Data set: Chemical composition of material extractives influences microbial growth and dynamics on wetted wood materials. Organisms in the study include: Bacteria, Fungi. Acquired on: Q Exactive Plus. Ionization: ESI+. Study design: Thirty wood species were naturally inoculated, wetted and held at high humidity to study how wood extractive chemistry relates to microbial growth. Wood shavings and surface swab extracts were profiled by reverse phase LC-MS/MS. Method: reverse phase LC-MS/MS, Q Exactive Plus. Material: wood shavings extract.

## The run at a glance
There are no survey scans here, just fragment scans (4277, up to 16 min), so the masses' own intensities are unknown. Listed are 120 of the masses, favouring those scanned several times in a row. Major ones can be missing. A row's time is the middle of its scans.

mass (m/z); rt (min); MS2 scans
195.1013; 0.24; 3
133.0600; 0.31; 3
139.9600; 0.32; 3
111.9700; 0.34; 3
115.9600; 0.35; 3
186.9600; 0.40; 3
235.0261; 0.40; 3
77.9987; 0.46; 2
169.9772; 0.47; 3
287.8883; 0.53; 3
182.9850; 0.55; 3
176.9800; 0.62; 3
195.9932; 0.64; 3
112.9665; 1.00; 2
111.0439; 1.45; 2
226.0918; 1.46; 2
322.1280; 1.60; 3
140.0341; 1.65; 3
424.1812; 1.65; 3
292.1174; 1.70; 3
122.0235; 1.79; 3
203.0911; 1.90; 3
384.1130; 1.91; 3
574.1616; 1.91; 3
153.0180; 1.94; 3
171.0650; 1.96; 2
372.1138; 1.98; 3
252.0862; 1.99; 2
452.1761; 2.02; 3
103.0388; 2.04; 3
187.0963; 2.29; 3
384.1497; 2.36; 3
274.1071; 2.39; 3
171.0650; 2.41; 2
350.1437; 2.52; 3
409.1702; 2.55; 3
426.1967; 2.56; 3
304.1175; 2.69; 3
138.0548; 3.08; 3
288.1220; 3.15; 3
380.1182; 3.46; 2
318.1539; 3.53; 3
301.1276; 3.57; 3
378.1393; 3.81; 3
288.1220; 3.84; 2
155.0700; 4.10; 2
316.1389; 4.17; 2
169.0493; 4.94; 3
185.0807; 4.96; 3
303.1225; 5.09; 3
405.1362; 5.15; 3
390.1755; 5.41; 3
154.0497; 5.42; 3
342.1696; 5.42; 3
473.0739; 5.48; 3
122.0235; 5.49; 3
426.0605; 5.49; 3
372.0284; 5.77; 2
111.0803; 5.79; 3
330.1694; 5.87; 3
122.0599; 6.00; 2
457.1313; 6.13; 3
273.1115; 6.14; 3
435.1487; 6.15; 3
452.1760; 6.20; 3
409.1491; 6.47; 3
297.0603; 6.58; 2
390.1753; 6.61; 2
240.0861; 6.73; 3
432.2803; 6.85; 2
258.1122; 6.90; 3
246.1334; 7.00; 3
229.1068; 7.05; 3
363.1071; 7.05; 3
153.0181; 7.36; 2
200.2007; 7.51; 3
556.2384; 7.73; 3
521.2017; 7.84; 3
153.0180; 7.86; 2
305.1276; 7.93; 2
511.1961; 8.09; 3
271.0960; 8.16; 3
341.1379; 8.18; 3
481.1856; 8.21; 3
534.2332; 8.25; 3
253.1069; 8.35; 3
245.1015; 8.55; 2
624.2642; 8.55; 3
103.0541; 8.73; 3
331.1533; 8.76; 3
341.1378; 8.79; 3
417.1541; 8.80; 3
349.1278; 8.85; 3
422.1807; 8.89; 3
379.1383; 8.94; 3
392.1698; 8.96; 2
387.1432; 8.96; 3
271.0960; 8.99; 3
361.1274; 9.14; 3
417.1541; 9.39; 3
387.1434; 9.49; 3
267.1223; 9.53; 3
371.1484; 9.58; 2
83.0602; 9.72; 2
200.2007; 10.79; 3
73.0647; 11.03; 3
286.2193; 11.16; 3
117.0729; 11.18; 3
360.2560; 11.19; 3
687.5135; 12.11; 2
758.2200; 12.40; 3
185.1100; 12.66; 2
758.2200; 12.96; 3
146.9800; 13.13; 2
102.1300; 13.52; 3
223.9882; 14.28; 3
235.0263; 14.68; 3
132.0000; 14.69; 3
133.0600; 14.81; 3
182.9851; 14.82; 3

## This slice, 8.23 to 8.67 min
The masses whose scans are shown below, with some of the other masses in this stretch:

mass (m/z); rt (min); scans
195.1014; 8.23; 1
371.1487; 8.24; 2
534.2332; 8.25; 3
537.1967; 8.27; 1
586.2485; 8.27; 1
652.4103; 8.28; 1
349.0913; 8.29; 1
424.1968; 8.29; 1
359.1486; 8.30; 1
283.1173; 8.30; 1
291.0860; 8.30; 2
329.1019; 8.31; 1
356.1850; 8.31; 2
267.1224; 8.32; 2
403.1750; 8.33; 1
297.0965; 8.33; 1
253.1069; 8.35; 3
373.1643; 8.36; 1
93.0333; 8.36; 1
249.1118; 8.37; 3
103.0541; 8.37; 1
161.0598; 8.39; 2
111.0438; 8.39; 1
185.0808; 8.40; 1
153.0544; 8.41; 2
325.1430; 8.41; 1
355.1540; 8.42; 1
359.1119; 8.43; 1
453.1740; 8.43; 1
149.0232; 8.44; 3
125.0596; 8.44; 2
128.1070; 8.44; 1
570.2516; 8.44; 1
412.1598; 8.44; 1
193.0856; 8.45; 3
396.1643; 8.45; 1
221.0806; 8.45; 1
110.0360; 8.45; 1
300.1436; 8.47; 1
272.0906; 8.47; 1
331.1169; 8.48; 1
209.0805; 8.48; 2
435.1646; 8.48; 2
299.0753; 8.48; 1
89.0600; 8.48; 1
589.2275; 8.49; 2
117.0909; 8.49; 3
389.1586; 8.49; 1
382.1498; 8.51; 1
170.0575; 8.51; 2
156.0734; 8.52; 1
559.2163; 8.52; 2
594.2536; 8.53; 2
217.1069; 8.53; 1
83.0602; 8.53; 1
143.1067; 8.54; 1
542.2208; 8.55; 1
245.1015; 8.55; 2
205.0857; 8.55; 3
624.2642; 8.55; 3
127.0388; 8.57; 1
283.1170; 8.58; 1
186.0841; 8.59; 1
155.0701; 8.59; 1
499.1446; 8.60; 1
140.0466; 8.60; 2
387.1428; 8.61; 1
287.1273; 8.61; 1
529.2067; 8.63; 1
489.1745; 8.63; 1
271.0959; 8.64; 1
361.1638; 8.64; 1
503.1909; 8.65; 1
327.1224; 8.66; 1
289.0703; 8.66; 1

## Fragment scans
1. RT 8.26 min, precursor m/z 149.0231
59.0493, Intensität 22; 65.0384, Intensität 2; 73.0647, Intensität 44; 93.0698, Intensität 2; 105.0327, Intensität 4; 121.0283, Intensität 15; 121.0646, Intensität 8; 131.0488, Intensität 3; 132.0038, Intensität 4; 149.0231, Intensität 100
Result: Ion formula probably C8H5O3+. A better scan would help confirm this.

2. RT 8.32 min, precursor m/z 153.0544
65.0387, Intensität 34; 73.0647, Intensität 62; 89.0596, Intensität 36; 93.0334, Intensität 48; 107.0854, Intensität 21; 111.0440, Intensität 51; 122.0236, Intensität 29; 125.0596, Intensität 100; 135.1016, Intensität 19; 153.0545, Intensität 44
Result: The ion is C8H9O3+.
Fragment ions: 65.0387: C5H5+; 93.0334: C6H5O+; 111.0440: C6H7O2+; 125.0596: C7H9O2+; 153.0545: C8H9O3+ precursor

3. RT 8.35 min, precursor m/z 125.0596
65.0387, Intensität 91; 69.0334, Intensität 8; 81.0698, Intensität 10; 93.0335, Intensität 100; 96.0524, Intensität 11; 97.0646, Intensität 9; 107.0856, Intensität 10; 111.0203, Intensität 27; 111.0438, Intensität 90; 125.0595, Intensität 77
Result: The ion is C7H9O2+. May be an in-source fragment.
Fragment ions: 65.0387: C5H5+; 69.0334: C4H5O+; 81.0698: C6H9+; 93.0335: C6H5O+; 97.0646: C6H9O+; 111.0438: C6H7O2+; 125.0595: C7H9O2+ precursor

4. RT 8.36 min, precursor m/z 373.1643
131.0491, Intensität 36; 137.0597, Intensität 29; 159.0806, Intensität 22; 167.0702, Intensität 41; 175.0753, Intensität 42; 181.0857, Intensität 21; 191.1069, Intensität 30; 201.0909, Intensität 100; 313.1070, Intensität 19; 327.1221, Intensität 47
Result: The ion is C21H25O6+.
Fragment ions: 131.0491: C9H7O+; 137.0597: C8H9O2+; 159.0806: C11H11O+; 167.0702: C9H11O3+; 175.0753: C11H11O2+; 181.0857: C10H13O3+; 191.1069: C12H15O2+; 201.0909: C13H13O2+; 313.1070: C18H17O5+; 327.1221: C19H19O5+

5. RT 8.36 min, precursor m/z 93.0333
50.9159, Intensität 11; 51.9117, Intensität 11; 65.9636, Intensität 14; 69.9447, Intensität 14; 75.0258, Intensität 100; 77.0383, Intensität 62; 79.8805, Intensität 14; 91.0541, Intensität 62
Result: The ion is C6H5O+. This ion alone may not settle the call.

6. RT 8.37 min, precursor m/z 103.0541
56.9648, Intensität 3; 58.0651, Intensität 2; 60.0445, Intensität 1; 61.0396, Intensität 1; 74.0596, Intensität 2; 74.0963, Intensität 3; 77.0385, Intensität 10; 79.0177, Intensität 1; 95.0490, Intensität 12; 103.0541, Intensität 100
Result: The ion is C8H7+. This ion alone may not settle the call.

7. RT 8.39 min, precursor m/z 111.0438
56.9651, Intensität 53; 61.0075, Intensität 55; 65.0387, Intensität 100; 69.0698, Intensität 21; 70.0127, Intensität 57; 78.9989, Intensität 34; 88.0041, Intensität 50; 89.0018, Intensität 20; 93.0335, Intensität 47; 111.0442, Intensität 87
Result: The ion is C6H7O2+. May be an in-source fragment.

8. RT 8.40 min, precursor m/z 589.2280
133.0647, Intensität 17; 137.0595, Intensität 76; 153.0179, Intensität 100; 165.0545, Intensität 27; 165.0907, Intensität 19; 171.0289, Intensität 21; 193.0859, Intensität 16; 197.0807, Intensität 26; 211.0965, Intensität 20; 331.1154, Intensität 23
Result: Ion formula probably C30H37O12+.
Fragment ions: 133.0647: C9H9O+; 137.0595: C8H9O2+; 153.0179: C7H5O4+; 165.0545: C9H9O3+; 165.0907: C10H13O2+; 171.0289: C7H7O5+; 193.0859: C11H13O3+; 197.0807: C10H13O4+; 211.0965: C11H15O4+

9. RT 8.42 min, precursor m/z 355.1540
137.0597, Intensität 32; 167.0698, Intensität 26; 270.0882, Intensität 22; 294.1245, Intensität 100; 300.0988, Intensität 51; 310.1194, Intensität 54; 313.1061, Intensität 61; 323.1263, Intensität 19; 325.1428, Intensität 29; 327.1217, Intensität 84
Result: Ion formula probably C21H23O5+.
Fragment ions: 137.0597: C8H9O2+; 167.0698: C9H11O3+; 270.0882: C16H14O4+•; 294.1245: C19H18O3+•; 300.0988: C17H16O5+•; 310.1194: C19H18O4+•; 313.1061: C18H17O5+; 323.1263: C20H19O4+; 325.1428: C20H21O4+; 327.1217: C19H19O5+

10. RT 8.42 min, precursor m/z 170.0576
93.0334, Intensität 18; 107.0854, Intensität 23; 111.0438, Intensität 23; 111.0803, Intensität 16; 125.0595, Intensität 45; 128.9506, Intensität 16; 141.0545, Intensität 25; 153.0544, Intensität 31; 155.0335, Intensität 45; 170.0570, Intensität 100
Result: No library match. Tentative formulas, best first: C4H13NO4P+ 0.39. By mass alone: 153.0544 C8H9O3+, 141.0545 C7H9O3+, 125.0595 C7H9O2+, 111.0438 C6H7O2+, 93.0334 C6H5O+.

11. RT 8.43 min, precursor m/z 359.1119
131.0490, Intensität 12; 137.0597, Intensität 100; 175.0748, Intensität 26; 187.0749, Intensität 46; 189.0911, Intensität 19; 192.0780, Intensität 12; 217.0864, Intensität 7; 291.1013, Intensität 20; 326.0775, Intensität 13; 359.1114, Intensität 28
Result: Ion formula probably C19H19O7+. This ion alone may not settle the call.
Fragment ions: 131.0490: C9H7O+; 137.0597: C8H9O2+; 175.0748: C11H11O2+; 187.0749: C12H11O2+; 189.0911: C12H13O2+; 192.0780: C11H12O3+•; 217.0864: C13H13O3+; 326.0775: C18H14O6+•; 359.1114: C19H19O7+ precursor

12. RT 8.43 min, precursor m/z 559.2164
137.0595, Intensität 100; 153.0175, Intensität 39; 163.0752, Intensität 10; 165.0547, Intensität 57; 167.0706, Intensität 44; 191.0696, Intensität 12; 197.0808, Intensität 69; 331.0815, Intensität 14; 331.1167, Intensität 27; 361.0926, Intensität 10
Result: The ion is C29H35O11+.
Fragment ions: 137.0595: C8H9O2+; 153.0175: C7H5O4+; 163.0752: C10H11O2+; 165.0547: C9H9O3+; 167.0706: C9H11O3+; 191.0696: C11H11O3+; 197.0808: C10H13O4+; 331.0815: C17H15O7+; 331.1167: C18H19O6+; 361.0926: C18H17O8+

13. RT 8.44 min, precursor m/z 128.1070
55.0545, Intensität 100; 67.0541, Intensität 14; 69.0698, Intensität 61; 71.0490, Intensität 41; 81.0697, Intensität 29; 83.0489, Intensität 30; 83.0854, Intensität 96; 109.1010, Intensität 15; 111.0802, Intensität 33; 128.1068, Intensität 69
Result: The ion is C7H14NO+.
Fragment ions: 55.0545: C4H7+; 67.0541: C5H7+; 69.0698: C5H9+; 71.0490: C4H7O+; 81.0697: C6H9+; 83.0489: C5H7O+; 83.0854: C6H11+; 111.0802: C7H11O+; 128.1068: C7H14NO+ precursor

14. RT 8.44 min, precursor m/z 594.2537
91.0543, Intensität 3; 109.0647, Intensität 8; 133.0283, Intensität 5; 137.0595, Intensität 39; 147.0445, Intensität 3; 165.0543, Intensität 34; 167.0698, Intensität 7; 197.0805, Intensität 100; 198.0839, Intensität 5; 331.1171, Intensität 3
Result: Ion C29H40NO12+, likely [M+NH4]+ of C29H36O12; structure open.
Fragment ions: 109.0647: C7H9O+; 133.0283: C8H5O2+; 137.0595: C8H9O2+; 165.0543: C9H9O3+; 167.0698: C9H11O3+; 197.0805: C10H13O4+

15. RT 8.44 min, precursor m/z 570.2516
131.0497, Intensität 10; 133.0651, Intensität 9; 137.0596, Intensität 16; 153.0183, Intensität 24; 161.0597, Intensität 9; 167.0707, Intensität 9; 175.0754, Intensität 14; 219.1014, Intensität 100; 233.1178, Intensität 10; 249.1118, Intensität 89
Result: Tentatively 5'-Methoxyisolariciresinol 3alpha-O-beta-glucopyranoside, COc1cc2c(cc1O)C(c1cc(OC)c(O)c(OC)c1)C(COC1OC(CO)C(O)C(O)C1O)C(CO)C2 or a related isomer (C27H36O12, [M+NH4]+).
Fragment ions: 131.0497: C9H7O+; 133.0651: C9H9O+; 137.0596: C8H9O2+; 153.0183: C7H5O4+; 161.0597: C10H9O2+; 167.0707: C9H11O3+; 175.0754: C11H11O2+; 219.1014: C13H15O3+; 233.1178: C14H17O3+; 249.1118: C14H17O4+

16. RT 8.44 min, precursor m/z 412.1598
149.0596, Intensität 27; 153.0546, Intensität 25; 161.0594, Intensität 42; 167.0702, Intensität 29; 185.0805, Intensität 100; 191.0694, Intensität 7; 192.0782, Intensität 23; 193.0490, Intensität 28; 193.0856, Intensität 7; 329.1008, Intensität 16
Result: Ion C19H26NO9+, likely [M+NH4]+ of C19H22O9; structure open.
Fragment ions: 149.0596: C9H9O2+; 153.0546: C8H9O3+; 161.0594: C10H9O2+; 167.0702: C9H11O3+; 185.0805: C9H13O4+; 191.0694: C11H11O3+; 192.0782: C11H12O3+•; 193.0490: C10H9O4+; 193.0856: C11H13O3+; 329.1008: C18H17O6+

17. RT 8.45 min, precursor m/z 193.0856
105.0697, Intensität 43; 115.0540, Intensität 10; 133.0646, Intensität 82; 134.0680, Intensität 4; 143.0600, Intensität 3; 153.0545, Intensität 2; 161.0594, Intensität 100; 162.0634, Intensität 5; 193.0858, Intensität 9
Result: The ion is C11H13O3+. Likely class: Phenols.
Fragment ions: 105.0697: C8H9+; 115.0540: C9H7+; 133.0646: C9H9O+; 161.0594: C10H9O2+; 193.0858: C11H13O3+ precursor

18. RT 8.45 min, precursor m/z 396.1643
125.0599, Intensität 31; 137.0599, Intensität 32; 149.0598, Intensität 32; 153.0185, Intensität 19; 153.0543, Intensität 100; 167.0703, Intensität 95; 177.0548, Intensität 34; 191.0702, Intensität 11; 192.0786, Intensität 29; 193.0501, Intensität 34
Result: Ion C19H26NO8+, likely [M+NH4]+ of C19H22O8; structure open.
Fragment ions: 125.0599: C7H9O2+; 137.0599: C8H9O2+; 149.0598: C9H9O2+; 153.0185: C7H5O4+; 153.0543: C8H9O3+; 167.0703: C9H11O3+; 177.0548: C10H9O3+; 191.0702: C11H11O3+; 192.0786: C11H12O3+•; 193.0501: C10H9O4+
Candidates for C19H22O8 [M+NH4]+, with the chance of each: 10% COc1cc(C(=O)C(CO)Oc2c(OC)cccc2OC)cc(OC)c1O; 9% COc1cc(C=O)ccc1OC(CO)C(O)c1cc(OC)c(O)c(OC)c1 (in silico); 81% other

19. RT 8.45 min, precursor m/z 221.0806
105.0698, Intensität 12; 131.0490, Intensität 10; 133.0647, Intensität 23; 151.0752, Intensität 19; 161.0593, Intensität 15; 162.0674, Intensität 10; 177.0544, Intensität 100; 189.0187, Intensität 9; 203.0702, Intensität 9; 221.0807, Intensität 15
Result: The ion is C12H13O4+.
Fragment ions: 105.0698: C8H9+; 131.0490: C9H7O+; 133.0647: C9H9O+; 151.0752: C9H11O2+; 161.0593: C10H9O2+; 162.0674: C10H10O2+•; 177.0544: C10H9O3+; 203.0702: C12H11O3+; 221.0807: C12H13O4+ precursor

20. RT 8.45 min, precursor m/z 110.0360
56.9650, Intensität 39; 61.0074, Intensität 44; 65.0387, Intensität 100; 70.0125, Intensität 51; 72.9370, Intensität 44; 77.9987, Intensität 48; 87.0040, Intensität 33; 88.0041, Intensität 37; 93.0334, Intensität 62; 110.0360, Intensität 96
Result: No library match. No formula scored well. By mass alone: 93.0334 C6H5O+, 65.0387 C5H5+.

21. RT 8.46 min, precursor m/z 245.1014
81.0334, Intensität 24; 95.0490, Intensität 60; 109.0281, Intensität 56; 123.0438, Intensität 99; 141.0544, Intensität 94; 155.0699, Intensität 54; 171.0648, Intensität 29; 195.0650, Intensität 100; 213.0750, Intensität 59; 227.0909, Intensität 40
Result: Ion C11H17O6+, likely [M+H]+ of C11H16O6; structure open.
Fragment ions: 81.0334: C5H5O+; 95.0490: C6H7O+; 109.0281: C6H5O2+; 123.0438: C7H7O2+; 141.0544: C7H9O3+; 155.0699: C8H11O3+; 171.0648: C8H11O4+; 195.0650: C10H11O4+; 213.0750: C10H13O5+; 227.0909: C11H15O5+

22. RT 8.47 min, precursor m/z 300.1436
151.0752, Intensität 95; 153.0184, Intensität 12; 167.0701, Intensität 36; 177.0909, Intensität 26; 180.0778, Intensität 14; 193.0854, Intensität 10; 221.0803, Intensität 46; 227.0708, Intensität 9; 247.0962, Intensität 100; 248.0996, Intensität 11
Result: Ion C14H22NO6+, likely [M+NH4]+ of C14H18O6; structure open.
Fragment ions: 151.0752: C9H11O2+; 153.0184: C7H5O4+; 167.0701: C9H11O3+; 177.0909: C11H13O2+; 180.0778: C10H12O3+•; 193.0854: C11H13O3+; 221.0803: C12H13O4+; 247.0962: C14H15O4+

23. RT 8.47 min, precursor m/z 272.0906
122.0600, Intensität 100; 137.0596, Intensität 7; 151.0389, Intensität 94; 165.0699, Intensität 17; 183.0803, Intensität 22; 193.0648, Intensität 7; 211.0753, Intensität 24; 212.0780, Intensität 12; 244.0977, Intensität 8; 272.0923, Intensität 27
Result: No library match. Tentative formulas, best first: C15H14NO4+ 0.34. By mass alone: 122.0600 C7H8NO+.

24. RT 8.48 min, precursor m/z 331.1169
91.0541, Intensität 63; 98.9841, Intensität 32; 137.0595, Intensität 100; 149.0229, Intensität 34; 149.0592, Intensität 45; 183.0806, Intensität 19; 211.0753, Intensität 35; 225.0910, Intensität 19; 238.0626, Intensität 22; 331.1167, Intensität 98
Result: Ion C18H19O6+, likely [M+H]+ of C18H18O6; structure open.
Fragment ions: 91.0541: C7H7+; 137.0595: C8H9O2+; 149.0229: C8H5O3+; 149.0592: C9H9O2+; 183.0806: C13H11O+; 211.0753: C14H11O2+; 225.0910: C15H13O2+; 238.0626: C15H10O3+•; 331.1167: C18H19O6+ precursor

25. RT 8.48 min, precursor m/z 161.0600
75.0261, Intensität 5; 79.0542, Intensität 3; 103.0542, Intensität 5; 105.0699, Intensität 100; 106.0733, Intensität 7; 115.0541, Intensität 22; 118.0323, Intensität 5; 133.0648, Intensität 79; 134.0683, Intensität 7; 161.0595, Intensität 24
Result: The ion is C10H9O2+.
Fragment ions: 103.0542: C8H7+; 105.0699: C8H9+; 115.0541: C9H7+; 133.0648: C9H9O+; 161.0595: C10H9O2+ precursor

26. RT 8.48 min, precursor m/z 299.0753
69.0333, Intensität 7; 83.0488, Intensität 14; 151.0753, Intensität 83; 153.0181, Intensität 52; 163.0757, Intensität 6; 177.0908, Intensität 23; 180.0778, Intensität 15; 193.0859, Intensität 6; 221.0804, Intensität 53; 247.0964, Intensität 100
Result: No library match. No formula scored well. Losses from the precursor: C6H10O4 to 153.0181. By mass alone: 151.0753 C9H11O2+, 83.0488 C5H7O+, 69.0333 C4H5O+.

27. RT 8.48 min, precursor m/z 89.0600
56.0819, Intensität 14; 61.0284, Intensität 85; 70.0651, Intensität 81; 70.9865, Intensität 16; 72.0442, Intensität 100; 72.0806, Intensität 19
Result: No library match. No formula scored well. Losses from the precursor: C2H4 to 61.0284. By mass alone: 61.0284 C2H5O2+.

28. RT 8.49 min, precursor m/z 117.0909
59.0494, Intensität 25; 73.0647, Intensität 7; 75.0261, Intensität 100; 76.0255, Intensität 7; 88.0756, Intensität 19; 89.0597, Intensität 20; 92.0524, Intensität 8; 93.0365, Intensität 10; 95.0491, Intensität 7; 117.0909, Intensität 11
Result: Ion formula probably C6H13O2+. Much of the strong signal is not assigned to this ion.

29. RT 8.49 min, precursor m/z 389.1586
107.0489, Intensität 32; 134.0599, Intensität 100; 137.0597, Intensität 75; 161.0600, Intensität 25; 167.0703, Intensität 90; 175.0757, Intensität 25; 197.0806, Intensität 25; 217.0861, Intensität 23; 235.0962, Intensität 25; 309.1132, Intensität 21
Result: Ion formula probably C21H25O7+. This ion alone may not settle the call.
Fragment ions: 107.0489: C7H7O+; 137.0597: C8H9O2+; 161.0600: C10H9O2+; 167.0703: C9H11O3+; 175.0757: C11H11O2+; 197.0806: C10H13O4+; 217.0861: C13H13O3+; 235.0962: C13H15O4+

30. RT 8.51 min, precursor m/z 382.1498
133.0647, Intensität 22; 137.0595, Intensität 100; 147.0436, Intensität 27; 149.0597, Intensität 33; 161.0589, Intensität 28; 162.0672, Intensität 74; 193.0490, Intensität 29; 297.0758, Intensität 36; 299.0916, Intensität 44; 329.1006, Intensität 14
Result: [M+NH4]+ of C18H20O8; best candidate, uncertain: guaiacylglycerol-beta-vanillic acid ether, COc1cc(C(O)C(CO)Oc2ccc(C(=O)O)cc2OC)ccc1O.
Fragment ions: 133.0647: C9H9O+; 137.0595: C8H9O2+; 147.0436: C9H7O2+; 149.0597: C9H9O2+; 161.0589: C10H9O2+; 162.0672: C10H10O2+•; 193.0490: C10H9O4+; 297.0758: C17H13O5+; 299.0916: C17H15O5+; 329.1006: C18H17O6+
Candidates for C18H20O8 [M+NH4]+, with the chance of each: 52% guaiacylglycerol-beta-vanillic acid ether, COc1cc(C(O)C(CO)Oc2ccc(C(=O)O)cc2OC)ccc1O; 7% COc1cc(C(=O)O)ccc1Oc1ccc(C(O)C(O)CO)cc1OC; 41% other

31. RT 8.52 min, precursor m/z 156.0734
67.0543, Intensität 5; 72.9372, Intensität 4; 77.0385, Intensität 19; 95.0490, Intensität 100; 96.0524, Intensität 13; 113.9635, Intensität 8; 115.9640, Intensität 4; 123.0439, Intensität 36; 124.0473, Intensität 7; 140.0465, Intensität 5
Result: Ion C8H11O3+, likely [M+H]+ of C8H10O3; structure open. What was isolated is the M+1 isotope of that ion.

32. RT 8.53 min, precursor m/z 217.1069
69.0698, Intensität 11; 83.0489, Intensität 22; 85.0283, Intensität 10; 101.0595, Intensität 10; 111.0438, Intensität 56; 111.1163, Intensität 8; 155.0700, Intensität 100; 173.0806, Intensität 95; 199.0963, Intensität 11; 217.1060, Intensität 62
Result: The ion is C10H17O5+.
Fragment ions: 69.0698: C5H9+; 83.0489: C5H7O+; 85.0283: C4H5O2+; 101.0595: C5H9O2+; 111.0438: C6H7O2+; 111.1163: C8H15+; 155.0700: C8H11O3+; 173.0806: C8H13O4+; 199.0963: C10H15O4+; 217.1060: C10H17O5+ precursor

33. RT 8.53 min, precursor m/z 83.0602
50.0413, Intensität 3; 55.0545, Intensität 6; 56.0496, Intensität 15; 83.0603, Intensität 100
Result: Ion C4H7N2+, likely [M+H]+ of C4H6N2; structure open.
Fragment ions: 56.0496: C3H6N+; 83.0603: C4H7N2+ precursor
Candidates for C4H6N2 [M+H]+, with the chance of each: 35% Fomepizole, Cc1cn[nH]c1; 6% 1-Methylimidazole, Cn1ccnc1; 6% 2-Methylimidazole, Cc1ncc[nH]1; 53% other

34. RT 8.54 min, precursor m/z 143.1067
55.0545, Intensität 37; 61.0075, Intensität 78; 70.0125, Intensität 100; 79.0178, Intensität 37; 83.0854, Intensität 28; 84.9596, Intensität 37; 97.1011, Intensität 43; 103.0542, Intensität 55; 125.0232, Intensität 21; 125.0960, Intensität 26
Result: Ion C8H15O2+, likely [M+H]+ of C8H14O2; structure open.

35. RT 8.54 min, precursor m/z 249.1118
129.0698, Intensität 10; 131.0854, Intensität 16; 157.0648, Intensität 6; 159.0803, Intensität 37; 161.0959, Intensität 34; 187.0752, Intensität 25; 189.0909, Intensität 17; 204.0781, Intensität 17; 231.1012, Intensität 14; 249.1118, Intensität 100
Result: The ion is C14H17O4+.
Fragment ions: 129.0698: C10H9+; 131.0854: C10H11+; 157.0648: C11H9O+; 159.0803: C11H11O+; 161.0959: C11H13O+; 187.0752: C12H11O2+; 189.0909: C12H13O2+; 204.0781: C12H12O3+•; 231.1012: C14H15O3+; 249.1118: C14H17O4+ precursor

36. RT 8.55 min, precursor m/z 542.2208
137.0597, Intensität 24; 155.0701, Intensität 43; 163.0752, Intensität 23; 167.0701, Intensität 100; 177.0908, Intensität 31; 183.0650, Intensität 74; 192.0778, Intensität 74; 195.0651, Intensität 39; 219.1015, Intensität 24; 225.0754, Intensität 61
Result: Ion C25H36NO12+, likely [M+NH4]+ of C25H32O12; structure open.
Fragment ions: 137.0597: C8H9O2+; 155.0701: C8H11O3+; 163.0752: C10H11O2+; 167.0701: C9H11O3+; 177.0908: C11H13O2+; 183.0650: C9H11O4+; 192.0778: C11H12O3+•; 195.0651: C10H11O4+; 219.1015: C13H15O3+; 225.0754: C11H13O5+

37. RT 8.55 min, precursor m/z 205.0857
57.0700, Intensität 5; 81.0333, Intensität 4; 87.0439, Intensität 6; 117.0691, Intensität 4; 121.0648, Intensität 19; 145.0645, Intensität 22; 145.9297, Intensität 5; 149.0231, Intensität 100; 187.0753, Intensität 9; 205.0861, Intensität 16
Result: The ion is C12H13O3+.
Fragment ions: 57.0700: C4H9+; 81.0333: C5H5O+; 87.0439: C4H7O2+; 117.0691: C9H9+; 121.0648: C8H9O+; 145.0645: C10H9O+; 149.0231: C8H5O3+; 187.0753: C12H11O2+; 205.0861: C12H13O3+ precursor

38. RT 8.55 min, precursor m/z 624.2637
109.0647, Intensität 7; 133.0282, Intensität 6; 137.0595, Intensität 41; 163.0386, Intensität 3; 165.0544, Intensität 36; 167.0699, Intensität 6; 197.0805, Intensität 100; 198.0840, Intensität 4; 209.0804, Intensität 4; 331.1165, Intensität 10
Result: Ion C30H42NO13+, likely [M+NH4]+ of C30H38O13; structure open.
Fragment ions: 109.0647: C7H9O+; 133.0282: C8H5O2+; 137.0595: C8H9O2+; 165.0544: C9H9O3+; 167.0699: C9H11O3+; 197.0805: C10H13O4+; 331.1165: C18H19O6+

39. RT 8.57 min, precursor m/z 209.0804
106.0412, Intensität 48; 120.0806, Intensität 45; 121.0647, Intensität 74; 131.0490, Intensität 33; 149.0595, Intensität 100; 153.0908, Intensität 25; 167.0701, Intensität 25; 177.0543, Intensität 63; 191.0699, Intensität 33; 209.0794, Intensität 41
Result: The ion is best explained as C11H13O4+.
Fragment ions: 106.0412: C7H6O+•; 121.0647: C8H9O+; 131.0490: C9H7O+; 149.0595: C9H9O2+; 153.0908: C9H13O2+; 167.0701: C9H11O3+; 177.0543: C10H9O3+; 191.0699: C11H11O3+; 209.0794: C11H13O4+ precursor

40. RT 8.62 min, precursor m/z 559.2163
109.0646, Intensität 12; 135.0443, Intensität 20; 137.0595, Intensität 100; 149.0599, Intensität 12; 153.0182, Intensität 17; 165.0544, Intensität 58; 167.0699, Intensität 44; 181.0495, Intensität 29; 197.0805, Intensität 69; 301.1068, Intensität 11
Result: Elutes with scan 14, and the two masses fit one molecule, C29H36O12, as [M+NH4]+ there and [M+H-H2O]+ here. So this ion is probably C29H35O11+.
Fragment ions: 109.0646: C7H9O+; 135.0443: C8H7O2+; 137.0595: C8H9O2+; 149.0599: C9H9O2+; 153.0182: C7H5O4+; 165.0544: C9H9O3+; 167.0699: C9H11O3+; 181.0495: C9H9O4+; 197.0805: C10H13O4+; 301.1068: C17H17O5+

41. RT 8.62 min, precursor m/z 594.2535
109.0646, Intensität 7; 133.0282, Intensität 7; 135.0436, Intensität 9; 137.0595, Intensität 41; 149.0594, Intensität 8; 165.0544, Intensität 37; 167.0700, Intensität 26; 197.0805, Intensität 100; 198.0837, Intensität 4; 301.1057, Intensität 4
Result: Ion C29H40NO12+, likely [M+NH4]+ of C29H36O12; structure open. Likely class: Dibenzylbutane lignans.
Fragment ions: 109.0646: C7H9O+; 133.0282: C8H5O2+; 135.0436: C8H7O2+; 137.0595: C8H9O2+; 149.0594: C9H9O2+; 165.0544: C9H9O3+; 167.0700: C9H11O3+; 197.0805: C10H13O4+; 301.1057: C17H17O5+

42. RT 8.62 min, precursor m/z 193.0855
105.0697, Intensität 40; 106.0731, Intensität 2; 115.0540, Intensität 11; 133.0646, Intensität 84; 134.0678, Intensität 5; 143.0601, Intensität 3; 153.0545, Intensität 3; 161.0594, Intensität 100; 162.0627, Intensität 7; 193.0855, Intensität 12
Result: The ion is C11H13O3+. Likely class: Phenols.
Fragment ions: 105.0697: C8H9+; 115.0540: C9H7+; 133.0646: C9H9O+; 161.0594: C10H9O2+; 193.0855: C11H13O3+ precursor

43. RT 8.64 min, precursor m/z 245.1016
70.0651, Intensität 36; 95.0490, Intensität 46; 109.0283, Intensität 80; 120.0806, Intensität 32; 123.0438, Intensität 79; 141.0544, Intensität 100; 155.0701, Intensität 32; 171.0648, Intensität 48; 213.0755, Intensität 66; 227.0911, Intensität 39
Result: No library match. No formula scored well. Losses from the precursor: H2O to 227.0911, CH4O to 213.0755. By mass alone: 155.0701 C8H11O3+, 141.0544 C7H9O3+, 123.0438 C7H7O2+, 120.0806 C8H10N+, 109.0283 C6H5O2+, 95.0490 C6H7O+, 70.0651 C4H8N+.

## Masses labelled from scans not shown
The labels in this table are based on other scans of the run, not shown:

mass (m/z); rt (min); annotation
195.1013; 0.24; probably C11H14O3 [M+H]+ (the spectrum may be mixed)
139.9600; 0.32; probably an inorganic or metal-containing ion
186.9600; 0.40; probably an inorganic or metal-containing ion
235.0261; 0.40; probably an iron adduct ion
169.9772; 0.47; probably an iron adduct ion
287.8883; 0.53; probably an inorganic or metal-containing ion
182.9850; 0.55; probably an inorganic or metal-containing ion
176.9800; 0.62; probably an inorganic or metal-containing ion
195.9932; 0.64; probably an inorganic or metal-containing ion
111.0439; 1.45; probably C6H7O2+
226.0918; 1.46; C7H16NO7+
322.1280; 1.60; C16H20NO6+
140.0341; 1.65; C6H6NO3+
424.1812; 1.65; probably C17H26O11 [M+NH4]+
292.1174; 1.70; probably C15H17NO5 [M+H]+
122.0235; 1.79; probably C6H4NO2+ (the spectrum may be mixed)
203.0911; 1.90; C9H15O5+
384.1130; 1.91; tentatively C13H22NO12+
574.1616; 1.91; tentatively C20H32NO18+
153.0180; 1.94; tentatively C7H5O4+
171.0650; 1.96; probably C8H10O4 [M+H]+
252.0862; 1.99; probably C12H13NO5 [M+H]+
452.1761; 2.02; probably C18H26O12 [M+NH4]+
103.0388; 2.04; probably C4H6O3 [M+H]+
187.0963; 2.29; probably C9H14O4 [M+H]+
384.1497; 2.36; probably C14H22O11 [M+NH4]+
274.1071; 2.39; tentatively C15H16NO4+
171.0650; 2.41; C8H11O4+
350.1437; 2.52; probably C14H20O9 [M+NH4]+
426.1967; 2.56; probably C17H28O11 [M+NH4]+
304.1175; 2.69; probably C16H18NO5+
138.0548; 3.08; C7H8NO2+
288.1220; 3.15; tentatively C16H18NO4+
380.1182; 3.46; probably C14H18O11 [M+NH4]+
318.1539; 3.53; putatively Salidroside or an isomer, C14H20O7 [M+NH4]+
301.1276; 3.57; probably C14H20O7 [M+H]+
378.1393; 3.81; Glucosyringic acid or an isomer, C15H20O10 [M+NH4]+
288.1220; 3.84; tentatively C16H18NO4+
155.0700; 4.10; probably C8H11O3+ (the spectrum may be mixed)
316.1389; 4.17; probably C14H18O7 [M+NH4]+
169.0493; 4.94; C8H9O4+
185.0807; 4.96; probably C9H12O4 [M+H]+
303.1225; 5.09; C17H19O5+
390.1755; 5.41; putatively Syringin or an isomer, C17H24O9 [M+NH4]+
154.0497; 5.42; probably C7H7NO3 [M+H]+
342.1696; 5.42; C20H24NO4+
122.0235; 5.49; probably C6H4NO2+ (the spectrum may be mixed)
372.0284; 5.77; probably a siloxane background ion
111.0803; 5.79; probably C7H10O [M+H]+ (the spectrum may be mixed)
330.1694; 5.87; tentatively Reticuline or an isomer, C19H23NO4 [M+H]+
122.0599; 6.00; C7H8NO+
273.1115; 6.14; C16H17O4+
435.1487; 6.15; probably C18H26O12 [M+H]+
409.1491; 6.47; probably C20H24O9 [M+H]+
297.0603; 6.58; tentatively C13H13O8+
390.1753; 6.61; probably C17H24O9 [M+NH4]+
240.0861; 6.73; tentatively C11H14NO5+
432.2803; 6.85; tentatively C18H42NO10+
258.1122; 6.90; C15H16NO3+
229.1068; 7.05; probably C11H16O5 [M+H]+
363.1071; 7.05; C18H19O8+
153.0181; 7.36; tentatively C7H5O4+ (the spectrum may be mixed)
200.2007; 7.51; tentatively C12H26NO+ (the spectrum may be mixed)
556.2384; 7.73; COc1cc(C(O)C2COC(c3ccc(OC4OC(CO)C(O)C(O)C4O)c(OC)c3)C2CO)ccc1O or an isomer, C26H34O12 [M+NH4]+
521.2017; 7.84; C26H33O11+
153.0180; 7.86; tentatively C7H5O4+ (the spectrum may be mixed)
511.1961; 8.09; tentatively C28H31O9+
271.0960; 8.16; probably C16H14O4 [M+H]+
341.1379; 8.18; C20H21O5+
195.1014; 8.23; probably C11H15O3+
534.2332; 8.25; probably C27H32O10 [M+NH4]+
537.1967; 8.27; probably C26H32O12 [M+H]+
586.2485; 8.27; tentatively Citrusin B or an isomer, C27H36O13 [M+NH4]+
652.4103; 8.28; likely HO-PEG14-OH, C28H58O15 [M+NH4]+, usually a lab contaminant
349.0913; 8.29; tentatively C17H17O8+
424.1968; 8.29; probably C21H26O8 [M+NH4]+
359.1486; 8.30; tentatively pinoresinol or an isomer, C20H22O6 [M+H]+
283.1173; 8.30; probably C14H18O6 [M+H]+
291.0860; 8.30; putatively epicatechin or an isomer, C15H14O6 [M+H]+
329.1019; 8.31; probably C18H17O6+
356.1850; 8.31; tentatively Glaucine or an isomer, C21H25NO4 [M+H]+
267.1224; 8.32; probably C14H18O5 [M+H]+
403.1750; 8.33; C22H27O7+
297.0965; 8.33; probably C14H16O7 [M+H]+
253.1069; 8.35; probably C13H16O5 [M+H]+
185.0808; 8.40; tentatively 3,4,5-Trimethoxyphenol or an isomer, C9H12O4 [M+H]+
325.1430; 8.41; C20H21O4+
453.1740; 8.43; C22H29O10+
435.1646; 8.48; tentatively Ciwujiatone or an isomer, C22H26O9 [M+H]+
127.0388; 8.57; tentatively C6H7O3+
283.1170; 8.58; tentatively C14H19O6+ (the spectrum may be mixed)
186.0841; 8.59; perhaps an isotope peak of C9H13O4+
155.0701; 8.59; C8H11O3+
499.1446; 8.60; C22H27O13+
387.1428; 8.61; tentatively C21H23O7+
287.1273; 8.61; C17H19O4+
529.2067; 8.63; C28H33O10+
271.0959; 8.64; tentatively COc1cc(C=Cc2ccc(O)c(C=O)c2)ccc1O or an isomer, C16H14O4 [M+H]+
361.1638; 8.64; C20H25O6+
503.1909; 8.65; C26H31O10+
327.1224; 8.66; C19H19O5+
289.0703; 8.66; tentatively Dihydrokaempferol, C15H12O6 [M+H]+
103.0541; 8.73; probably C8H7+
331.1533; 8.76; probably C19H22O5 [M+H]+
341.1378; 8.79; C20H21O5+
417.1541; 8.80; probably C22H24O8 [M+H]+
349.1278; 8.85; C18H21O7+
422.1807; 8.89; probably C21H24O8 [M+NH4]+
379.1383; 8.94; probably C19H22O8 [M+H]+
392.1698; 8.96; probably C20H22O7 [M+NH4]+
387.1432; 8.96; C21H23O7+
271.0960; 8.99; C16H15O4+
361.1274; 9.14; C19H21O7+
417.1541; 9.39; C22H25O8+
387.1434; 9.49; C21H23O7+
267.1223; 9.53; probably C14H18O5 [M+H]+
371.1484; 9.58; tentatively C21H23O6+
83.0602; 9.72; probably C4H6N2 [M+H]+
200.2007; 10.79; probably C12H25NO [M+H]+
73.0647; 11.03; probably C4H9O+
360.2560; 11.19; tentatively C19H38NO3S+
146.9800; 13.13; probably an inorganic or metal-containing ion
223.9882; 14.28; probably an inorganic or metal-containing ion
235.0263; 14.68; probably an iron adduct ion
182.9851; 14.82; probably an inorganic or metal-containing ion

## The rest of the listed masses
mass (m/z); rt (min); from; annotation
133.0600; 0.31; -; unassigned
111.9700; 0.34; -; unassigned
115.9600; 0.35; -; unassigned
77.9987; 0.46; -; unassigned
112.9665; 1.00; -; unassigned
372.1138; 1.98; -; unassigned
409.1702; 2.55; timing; probably [M+H]+ of the molecule that gives 426.1967 (C17H28O11)
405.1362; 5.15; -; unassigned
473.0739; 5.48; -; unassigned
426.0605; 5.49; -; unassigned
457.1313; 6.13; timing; probably [M+Na]+ of the molecule that gives 435.1487 (C18H26O12)
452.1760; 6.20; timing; probably [M+NH4]+ of the molecule that gives 435.1487 (C18H26O12)
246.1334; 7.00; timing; probably [M+NH4]+ of the molecule that gives 229.1068 (C11H16O5)
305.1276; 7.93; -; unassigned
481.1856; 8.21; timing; probably [M+H-2H2O]+ of the molecule that gives 534.2332 (C27H32O10)
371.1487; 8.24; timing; probably [M+H-2H2O]+ of the molecule that gives 424.1968 (C21H26O8)
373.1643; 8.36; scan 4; C21H25O6+
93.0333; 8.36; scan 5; probably C6H5O+
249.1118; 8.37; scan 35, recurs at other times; C14H17O4+ (perhaps background, or a peak's tail)
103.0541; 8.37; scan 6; probably C8H7+
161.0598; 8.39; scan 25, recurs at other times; C10H9O2+ (perhaps background, or a peak's tail)
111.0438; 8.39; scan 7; probably C6H7O2+
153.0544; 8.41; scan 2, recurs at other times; C8H9O3+ (perhaps background, or a peak's tail)
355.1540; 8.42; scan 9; tentatively C21H23O5+
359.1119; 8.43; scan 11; tentatively C19H19O7+
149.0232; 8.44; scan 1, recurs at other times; tentatively C8H5O3+ (perhaps background, or a peak's tail)
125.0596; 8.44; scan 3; C7H9O2+
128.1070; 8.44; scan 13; C7H14NO+
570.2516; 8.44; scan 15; tentatively 5'-Methoxyisolariciresinol 3alpha-O-beta-glucopyranoside or an isomer, C27H36O12 [M+NH4]+
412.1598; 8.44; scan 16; probably C19H22O9 [M+NH4]+
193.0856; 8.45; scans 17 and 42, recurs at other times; C11H13O3+ (perhaps background, or a peak's tail)
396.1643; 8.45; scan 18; probably C19H22O8 [M+NH4]+
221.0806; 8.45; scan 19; C12H13O4+
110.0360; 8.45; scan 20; unassigned
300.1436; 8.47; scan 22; probably C14H18O6 [M+NH4]+
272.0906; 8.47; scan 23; unassigned
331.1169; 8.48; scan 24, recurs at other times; probably C18H18O6 [M+H]+ (perhaps background, or a peak's tail)
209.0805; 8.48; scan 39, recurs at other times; C11H13O4+ (perhaps background, or a peak's tail)
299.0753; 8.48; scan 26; unassigned
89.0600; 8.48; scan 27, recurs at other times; unassigned (perhaps background, or a peak's tail)
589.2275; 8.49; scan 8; tentatively C30H37O12+
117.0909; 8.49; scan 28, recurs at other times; tentatively C6H13O2+ (the spectrum may be mixed) (perhaps background, or a peak's tail)
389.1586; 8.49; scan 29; tentatively C21H25O7+
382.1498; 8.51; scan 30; tentatively guaiacylglycerol-beta-vanillic acid ether, C18H20O8 [M+NH4]+
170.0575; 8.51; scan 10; unassigned
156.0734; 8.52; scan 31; perhaps an isotope peak of C8H11O3+
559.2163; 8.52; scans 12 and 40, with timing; probably [M+H-H2O]+ of the molecule that gives 594.2536 (C29H36O12)
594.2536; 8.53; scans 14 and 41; probably C29H36O12 [M+NH4]+
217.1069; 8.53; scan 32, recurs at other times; C10H17O5+ (perhaps background, or a peak's tail)
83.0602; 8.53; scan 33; probably C4H6N2 [M+H]+
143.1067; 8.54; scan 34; probably C8H14O2 [M+H]+
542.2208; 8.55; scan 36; probably C25H32O12 [M+NH4]+
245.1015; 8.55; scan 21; probably C11H16O6 [M+H]+
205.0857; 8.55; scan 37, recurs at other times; C12H13O3+ (perhaps background, or a peak's tail)
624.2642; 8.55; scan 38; probably C30H38O13 [M+NH4]+
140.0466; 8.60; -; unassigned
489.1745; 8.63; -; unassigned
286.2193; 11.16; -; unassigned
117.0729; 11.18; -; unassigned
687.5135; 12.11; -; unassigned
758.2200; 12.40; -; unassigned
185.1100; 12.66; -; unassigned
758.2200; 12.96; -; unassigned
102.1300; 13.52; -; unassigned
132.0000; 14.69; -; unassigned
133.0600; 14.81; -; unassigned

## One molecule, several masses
- At 2.56 min, 2 masses probably come from one molecule, C17H28O11: 426.1967 [M+NH4]+ and 409.1702 [M+H]+.
- At 6.15 min, 3 masses probably come from one molecule, C18H26O12: 435.1487 [M+H]+, 457.1313 [M+Na]+ and 452.1760 [M+NH4]+.
- At 7.05 min, 2 masses probably come from one molecule, C11H16O5: 229.1068 [M+H]+ and 246.1334 [M+NH4]+.
- At 8.25 min, 2 masses probably come from one molecule, C27H32O10: 534.2332 [M+NH4]+ and 481.1856 [M+H-2H2O]+.
- At 8.29 min, 2 masses probably come from one molecule, C21H26O8: 424.1968 [M+NH4]+ and 371.1487 [M+H-2H2O]+.
- At 8.53 min, 2 masses probably come from one molecule, C29H36O12: 594.2536 [M+NH4]+ and 559.2163 [M+H-H2O]+.